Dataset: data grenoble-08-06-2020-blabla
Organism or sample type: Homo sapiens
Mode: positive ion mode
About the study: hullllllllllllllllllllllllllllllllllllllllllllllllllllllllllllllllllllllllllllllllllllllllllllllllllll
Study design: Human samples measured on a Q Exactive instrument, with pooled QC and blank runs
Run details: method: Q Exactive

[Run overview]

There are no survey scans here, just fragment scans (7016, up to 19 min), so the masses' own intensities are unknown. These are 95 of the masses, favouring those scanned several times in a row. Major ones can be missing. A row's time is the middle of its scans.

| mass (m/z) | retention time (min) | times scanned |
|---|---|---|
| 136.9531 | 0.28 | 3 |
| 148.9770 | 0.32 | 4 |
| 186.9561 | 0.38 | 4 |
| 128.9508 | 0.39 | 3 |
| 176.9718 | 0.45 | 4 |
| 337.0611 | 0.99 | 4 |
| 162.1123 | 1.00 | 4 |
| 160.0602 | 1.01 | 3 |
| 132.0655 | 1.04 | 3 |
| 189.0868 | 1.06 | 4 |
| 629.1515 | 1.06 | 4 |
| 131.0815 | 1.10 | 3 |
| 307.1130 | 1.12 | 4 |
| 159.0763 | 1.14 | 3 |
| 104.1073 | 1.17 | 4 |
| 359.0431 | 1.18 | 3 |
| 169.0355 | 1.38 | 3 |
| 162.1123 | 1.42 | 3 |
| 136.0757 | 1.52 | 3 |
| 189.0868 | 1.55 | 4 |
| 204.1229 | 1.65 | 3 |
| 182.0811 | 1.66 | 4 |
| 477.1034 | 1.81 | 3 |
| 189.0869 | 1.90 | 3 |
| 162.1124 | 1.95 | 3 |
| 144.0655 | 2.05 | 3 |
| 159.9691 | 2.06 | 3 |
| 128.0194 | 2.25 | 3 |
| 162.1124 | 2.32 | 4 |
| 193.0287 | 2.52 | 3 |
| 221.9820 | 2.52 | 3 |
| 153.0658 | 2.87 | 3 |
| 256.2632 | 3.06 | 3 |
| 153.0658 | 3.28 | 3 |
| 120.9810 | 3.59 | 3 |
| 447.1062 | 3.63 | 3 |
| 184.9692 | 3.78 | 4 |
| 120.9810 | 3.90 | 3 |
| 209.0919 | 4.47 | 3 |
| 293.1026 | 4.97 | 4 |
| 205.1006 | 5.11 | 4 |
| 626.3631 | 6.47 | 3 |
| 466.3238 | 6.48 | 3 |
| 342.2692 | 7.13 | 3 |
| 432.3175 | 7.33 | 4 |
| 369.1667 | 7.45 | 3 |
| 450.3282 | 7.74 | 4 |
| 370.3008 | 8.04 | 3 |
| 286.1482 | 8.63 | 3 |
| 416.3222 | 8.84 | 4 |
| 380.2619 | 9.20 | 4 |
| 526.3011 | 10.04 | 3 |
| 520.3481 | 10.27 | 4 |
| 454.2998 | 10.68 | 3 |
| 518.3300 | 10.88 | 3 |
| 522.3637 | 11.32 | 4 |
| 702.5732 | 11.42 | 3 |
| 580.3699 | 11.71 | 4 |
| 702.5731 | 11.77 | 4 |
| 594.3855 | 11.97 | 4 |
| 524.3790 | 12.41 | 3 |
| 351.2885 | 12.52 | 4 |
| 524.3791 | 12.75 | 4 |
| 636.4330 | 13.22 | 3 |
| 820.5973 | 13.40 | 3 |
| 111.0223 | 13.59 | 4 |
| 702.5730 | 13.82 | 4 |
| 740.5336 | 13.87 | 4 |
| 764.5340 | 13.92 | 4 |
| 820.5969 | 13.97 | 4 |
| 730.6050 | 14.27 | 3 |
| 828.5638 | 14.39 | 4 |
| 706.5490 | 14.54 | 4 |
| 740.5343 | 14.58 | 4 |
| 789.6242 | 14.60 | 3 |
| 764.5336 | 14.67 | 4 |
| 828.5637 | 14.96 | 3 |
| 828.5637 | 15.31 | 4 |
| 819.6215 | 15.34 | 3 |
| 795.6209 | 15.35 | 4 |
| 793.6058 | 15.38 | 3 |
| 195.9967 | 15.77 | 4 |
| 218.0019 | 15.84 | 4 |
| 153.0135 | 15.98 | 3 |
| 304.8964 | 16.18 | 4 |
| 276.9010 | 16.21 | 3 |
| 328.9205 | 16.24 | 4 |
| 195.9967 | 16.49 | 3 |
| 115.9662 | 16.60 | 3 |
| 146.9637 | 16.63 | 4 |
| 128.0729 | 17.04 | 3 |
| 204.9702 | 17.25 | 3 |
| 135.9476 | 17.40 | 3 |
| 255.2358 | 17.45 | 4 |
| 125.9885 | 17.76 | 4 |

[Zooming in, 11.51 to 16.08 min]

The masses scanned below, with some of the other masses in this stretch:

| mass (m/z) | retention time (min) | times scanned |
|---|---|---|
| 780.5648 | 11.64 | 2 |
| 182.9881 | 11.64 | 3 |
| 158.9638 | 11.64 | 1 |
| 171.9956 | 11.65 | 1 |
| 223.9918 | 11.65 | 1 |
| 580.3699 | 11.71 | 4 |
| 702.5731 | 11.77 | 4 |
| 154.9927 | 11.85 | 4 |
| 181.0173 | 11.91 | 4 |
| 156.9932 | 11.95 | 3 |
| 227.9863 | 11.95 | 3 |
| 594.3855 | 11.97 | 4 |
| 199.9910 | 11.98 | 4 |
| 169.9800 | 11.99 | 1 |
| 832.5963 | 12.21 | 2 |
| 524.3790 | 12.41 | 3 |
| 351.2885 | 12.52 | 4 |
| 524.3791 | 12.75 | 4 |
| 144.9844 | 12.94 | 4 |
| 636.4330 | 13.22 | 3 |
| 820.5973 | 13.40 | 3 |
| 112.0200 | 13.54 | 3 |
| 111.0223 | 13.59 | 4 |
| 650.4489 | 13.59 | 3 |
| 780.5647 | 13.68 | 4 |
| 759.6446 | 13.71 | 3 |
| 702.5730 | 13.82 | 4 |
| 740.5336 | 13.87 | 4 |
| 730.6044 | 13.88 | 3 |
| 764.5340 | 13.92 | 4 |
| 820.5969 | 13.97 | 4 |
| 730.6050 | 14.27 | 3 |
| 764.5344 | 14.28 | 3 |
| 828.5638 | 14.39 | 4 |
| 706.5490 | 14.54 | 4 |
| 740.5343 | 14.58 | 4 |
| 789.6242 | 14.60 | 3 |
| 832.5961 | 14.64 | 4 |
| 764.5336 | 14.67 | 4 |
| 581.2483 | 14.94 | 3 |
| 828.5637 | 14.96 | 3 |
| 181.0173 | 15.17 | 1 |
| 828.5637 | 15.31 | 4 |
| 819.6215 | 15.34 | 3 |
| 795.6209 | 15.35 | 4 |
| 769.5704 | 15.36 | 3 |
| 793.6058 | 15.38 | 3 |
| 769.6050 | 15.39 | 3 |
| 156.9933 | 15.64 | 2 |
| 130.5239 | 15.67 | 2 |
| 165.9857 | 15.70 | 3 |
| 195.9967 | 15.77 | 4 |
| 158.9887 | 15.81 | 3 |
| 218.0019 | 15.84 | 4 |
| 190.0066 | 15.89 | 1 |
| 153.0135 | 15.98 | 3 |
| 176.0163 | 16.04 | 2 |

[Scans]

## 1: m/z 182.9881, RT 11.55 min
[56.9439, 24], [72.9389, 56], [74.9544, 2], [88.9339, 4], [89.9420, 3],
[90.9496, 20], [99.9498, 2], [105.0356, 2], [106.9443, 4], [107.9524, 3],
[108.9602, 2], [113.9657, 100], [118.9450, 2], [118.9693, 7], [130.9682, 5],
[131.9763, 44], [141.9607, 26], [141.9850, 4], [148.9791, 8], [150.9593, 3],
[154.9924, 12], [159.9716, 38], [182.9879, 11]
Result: Likely inorganic or metal-containing ion. (p = 0.80)

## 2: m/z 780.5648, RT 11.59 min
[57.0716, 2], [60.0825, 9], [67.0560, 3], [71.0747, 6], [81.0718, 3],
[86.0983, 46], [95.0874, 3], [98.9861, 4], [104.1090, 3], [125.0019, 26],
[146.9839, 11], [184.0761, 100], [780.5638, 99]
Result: Ion formula probably C43H84KNO6P+. This ion alone may not settle the call. (p = 0.53).
Fragment ions:
- 780.5638 = C43H84KNO6P+ (precursor)
- 184.0761 = C12H10NO+

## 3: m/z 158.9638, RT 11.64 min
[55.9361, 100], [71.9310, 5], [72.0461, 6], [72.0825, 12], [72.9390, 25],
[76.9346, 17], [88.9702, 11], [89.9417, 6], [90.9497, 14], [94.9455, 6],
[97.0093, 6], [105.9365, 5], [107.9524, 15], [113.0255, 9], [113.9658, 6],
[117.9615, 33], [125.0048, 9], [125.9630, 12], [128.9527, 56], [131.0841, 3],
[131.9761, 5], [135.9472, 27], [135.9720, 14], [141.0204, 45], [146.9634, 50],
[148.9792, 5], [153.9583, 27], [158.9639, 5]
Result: Likely salt cluster ion. (p = 0.80)

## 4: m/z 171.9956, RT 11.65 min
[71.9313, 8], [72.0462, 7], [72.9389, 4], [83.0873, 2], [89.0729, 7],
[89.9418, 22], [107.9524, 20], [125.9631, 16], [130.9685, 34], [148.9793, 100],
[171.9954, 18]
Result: Likely inorganic or metal-containing ion. (p = 0.80)

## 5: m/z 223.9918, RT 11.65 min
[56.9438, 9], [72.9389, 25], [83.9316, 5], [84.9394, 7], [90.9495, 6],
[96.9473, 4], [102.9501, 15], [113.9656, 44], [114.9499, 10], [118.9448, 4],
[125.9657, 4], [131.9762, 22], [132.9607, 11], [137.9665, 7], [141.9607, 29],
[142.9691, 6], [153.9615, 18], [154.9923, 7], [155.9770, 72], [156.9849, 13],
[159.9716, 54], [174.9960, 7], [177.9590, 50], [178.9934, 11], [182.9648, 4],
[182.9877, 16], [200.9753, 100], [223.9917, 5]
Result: Likely inorganic or metal-containing ion. (p = 0.80)

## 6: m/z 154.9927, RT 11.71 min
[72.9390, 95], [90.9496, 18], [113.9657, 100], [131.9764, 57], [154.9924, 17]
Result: Likely inorganic or metal-containing ion. (p = 0.80)

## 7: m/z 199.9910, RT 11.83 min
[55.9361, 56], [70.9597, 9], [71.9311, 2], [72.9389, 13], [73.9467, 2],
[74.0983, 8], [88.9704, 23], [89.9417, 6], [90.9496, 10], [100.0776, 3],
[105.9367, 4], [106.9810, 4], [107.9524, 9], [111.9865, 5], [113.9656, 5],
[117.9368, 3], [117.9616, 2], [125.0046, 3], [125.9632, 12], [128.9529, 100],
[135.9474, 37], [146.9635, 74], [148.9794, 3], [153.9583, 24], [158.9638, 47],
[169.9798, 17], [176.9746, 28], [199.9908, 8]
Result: Likely inorganic or metal-containing ion. (p = 0.80)

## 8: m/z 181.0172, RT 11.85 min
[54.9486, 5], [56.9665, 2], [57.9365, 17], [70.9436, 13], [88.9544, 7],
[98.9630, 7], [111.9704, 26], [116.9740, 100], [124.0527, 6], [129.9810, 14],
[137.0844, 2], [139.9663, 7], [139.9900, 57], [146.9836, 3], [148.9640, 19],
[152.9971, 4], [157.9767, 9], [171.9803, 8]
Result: Likely inorganic or metal-containing ion. (p = 0.80)

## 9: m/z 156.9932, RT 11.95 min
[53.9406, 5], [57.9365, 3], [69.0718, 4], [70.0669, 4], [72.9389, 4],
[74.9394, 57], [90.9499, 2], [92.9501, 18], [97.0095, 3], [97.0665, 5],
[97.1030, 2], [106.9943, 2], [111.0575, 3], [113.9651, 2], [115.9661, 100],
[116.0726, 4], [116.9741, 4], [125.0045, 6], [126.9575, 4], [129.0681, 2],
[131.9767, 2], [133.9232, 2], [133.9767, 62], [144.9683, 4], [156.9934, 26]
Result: Likely inorganic or metal-containing ion. (p = 0.80)

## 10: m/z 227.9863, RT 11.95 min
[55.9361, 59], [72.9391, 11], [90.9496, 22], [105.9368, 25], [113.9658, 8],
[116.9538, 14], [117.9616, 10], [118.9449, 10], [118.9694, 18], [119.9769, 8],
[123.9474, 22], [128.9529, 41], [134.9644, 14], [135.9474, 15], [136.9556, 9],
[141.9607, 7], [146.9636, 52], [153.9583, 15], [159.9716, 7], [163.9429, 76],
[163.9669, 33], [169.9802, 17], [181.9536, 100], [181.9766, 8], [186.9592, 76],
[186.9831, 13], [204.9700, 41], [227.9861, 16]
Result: Likely inorganic or metal-containing ion. (p = 0.80)

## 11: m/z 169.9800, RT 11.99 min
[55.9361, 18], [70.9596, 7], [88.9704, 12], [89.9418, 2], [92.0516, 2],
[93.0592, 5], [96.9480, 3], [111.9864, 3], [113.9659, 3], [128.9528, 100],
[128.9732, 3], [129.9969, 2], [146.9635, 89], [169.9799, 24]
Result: Likely inorganic or metal-containing ion. (p = 0.80)

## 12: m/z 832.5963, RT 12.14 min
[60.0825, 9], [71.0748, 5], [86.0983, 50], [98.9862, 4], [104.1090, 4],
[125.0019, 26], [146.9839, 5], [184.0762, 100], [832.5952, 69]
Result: Ion formula probably C47H88KNO6P+. This ion alone may not settle the call. (p = 0.54).
Fragment ions:
- 832.5952 = C47H88KNO6P+ (precursor)
- 184.0762 = C12H10NO+

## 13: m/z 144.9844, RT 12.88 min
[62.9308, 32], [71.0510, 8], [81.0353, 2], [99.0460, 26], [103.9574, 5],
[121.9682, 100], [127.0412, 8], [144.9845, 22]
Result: Likely inorganic or metal-containing ion. A better scan would help confirm this. (p = 0.78)

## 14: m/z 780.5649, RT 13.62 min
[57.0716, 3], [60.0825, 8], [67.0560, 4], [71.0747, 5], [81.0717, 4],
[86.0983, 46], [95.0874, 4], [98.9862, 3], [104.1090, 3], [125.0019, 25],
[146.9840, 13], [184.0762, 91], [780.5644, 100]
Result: Ion formula probably C43H84KNO6P+. This ion alone may not settle the call. (p = 0.70).
Fragment ions:
- 780.5644 = C43H84KNO6P+ (precursor)
- 184.0762 = C12H10NO+

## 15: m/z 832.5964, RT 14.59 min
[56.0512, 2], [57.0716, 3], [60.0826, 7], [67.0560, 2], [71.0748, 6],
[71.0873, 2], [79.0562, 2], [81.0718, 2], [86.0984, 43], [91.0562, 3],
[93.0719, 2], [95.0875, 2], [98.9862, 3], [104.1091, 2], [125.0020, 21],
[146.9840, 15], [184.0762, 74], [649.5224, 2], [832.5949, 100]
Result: Ion formula probably C47H88KNO6P+. This ion alone may not settle the call. (p = 0.80).
Fragment ions:
- 832.5949 = C47H88KNO6P+ (precursor)
- 184.0762 = C12H10NO+

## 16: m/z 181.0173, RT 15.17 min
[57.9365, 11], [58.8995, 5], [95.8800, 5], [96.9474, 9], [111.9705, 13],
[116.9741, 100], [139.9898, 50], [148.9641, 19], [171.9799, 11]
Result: Likely inorganic or metal-containing ion. (p = 0.80)

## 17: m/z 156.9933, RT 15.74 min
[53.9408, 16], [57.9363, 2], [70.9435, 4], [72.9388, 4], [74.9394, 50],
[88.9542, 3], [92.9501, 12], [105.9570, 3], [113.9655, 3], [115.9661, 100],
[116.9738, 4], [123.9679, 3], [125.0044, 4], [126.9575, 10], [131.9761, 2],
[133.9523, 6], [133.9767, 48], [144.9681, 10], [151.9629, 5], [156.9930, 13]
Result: Likely inorganic or metal-containing ion. (p = 0.80)

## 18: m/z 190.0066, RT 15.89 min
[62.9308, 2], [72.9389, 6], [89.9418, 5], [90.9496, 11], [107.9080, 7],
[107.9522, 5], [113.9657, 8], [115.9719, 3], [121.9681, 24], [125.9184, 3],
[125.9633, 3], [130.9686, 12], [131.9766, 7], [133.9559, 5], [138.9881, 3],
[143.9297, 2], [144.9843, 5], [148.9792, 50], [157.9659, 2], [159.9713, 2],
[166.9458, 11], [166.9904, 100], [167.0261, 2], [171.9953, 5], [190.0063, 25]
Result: Likely inorganic or metal-containing ion. (p = 0.80)

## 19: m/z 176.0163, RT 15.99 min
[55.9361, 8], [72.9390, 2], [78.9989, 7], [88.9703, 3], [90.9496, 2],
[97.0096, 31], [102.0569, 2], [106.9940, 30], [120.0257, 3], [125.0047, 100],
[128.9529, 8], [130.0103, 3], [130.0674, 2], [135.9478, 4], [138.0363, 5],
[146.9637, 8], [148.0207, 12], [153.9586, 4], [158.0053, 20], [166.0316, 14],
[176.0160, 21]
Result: Mass differences fit H2O to 158.0053, CO to 148.0207. No formula scored well. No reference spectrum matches.

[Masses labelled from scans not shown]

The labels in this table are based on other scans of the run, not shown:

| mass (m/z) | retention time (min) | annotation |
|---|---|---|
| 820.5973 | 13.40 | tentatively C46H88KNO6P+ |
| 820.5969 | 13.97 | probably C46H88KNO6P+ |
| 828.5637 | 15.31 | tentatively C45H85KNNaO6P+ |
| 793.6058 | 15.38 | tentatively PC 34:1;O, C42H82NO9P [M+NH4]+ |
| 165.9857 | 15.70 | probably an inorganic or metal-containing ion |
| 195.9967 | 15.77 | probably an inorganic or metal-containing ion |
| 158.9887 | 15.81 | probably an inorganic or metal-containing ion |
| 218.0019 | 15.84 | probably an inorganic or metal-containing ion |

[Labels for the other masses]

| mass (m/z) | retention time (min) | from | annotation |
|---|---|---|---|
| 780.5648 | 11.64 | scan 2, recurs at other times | tentatively C43H84KNO6P+ (perhaps background, or a peak's tail) |
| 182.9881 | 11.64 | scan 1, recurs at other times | probably an inorganic or metal-containing ion (perhaps background, or a peak's tail) |
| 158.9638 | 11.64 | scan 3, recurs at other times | probably a salt cluster ion (perhaps background, or a peak's tail) |
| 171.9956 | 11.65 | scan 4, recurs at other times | probably an inorganic or metal-containing ion (perhaps background, or a peak's tail) |
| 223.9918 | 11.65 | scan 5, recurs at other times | probably an inorganic or metal-containing ion (perhaps background, or a peak's tail) |
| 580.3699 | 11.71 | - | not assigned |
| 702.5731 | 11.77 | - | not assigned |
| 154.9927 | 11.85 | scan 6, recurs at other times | probably an inorganic or metal-containing ion (perhaps background, or a peak's tail) |
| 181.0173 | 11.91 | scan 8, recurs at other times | probably an inorganic or metal-containing ion (perhaps background, or a peak's tail) |
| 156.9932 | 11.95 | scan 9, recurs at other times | probably an inorganic or metal-containing ion (perhaps background, or a peak's tail) |
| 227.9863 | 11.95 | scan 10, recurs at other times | probably an inorganic or metal-containing ion (perhaps background, or a peak's tail) |
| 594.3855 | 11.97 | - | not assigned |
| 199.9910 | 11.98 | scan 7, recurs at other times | probably an inorganic or metal-containing ion (perhaps background, or a peak's tail) |
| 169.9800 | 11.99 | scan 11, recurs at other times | probably an inorganic or metal-containing ion (perhaps background, or a peak's tail) |
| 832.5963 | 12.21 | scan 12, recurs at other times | tentatively C47H88KNO6P+ (perhaps background, or a peak's tail) |
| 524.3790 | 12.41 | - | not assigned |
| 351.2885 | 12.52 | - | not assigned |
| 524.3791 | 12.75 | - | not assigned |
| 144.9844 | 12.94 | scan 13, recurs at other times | probably an inorganic or metal-containing ion (perhaps background, or a peak's tail) |
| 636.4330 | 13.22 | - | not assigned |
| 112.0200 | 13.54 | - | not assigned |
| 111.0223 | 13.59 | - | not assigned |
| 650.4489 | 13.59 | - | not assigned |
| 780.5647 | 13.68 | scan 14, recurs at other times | tentatively C43H84KNO6P+ (perhaps background, or a peak's tail) |
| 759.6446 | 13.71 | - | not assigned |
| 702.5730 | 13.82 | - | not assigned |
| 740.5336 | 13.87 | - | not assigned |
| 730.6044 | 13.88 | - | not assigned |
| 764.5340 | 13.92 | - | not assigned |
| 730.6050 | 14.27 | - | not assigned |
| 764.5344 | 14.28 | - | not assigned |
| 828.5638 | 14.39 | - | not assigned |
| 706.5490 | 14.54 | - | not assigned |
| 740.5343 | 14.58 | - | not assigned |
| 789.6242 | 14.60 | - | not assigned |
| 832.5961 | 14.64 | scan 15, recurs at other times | tentatively C47H88KNO6P+ (perhaps background, or a peak's tail) |
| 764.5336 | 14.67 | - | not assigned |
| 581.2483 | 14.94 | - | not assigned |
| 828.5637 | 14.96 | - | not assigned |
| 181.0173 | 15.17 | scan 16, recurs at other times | probably an inorganic or metal-containing ion (perhaps background, or a peak's tail) |
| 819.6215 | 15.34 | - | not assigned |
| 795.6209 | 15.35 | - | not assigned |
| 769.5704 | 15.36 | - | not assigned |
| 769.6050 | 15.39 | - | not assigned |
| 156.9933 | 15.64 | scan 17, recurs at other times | probably an inorganic or metal-containing ion (perhaps background, or a peak's tail) |
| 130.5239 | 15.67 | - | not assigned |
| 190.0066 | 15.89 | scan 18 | probably an inorganic or metal-containing ion |
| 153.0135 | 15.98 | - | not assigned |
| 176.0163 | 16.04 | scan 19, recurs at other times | not assigned (perhaps background, or a peak's tail) |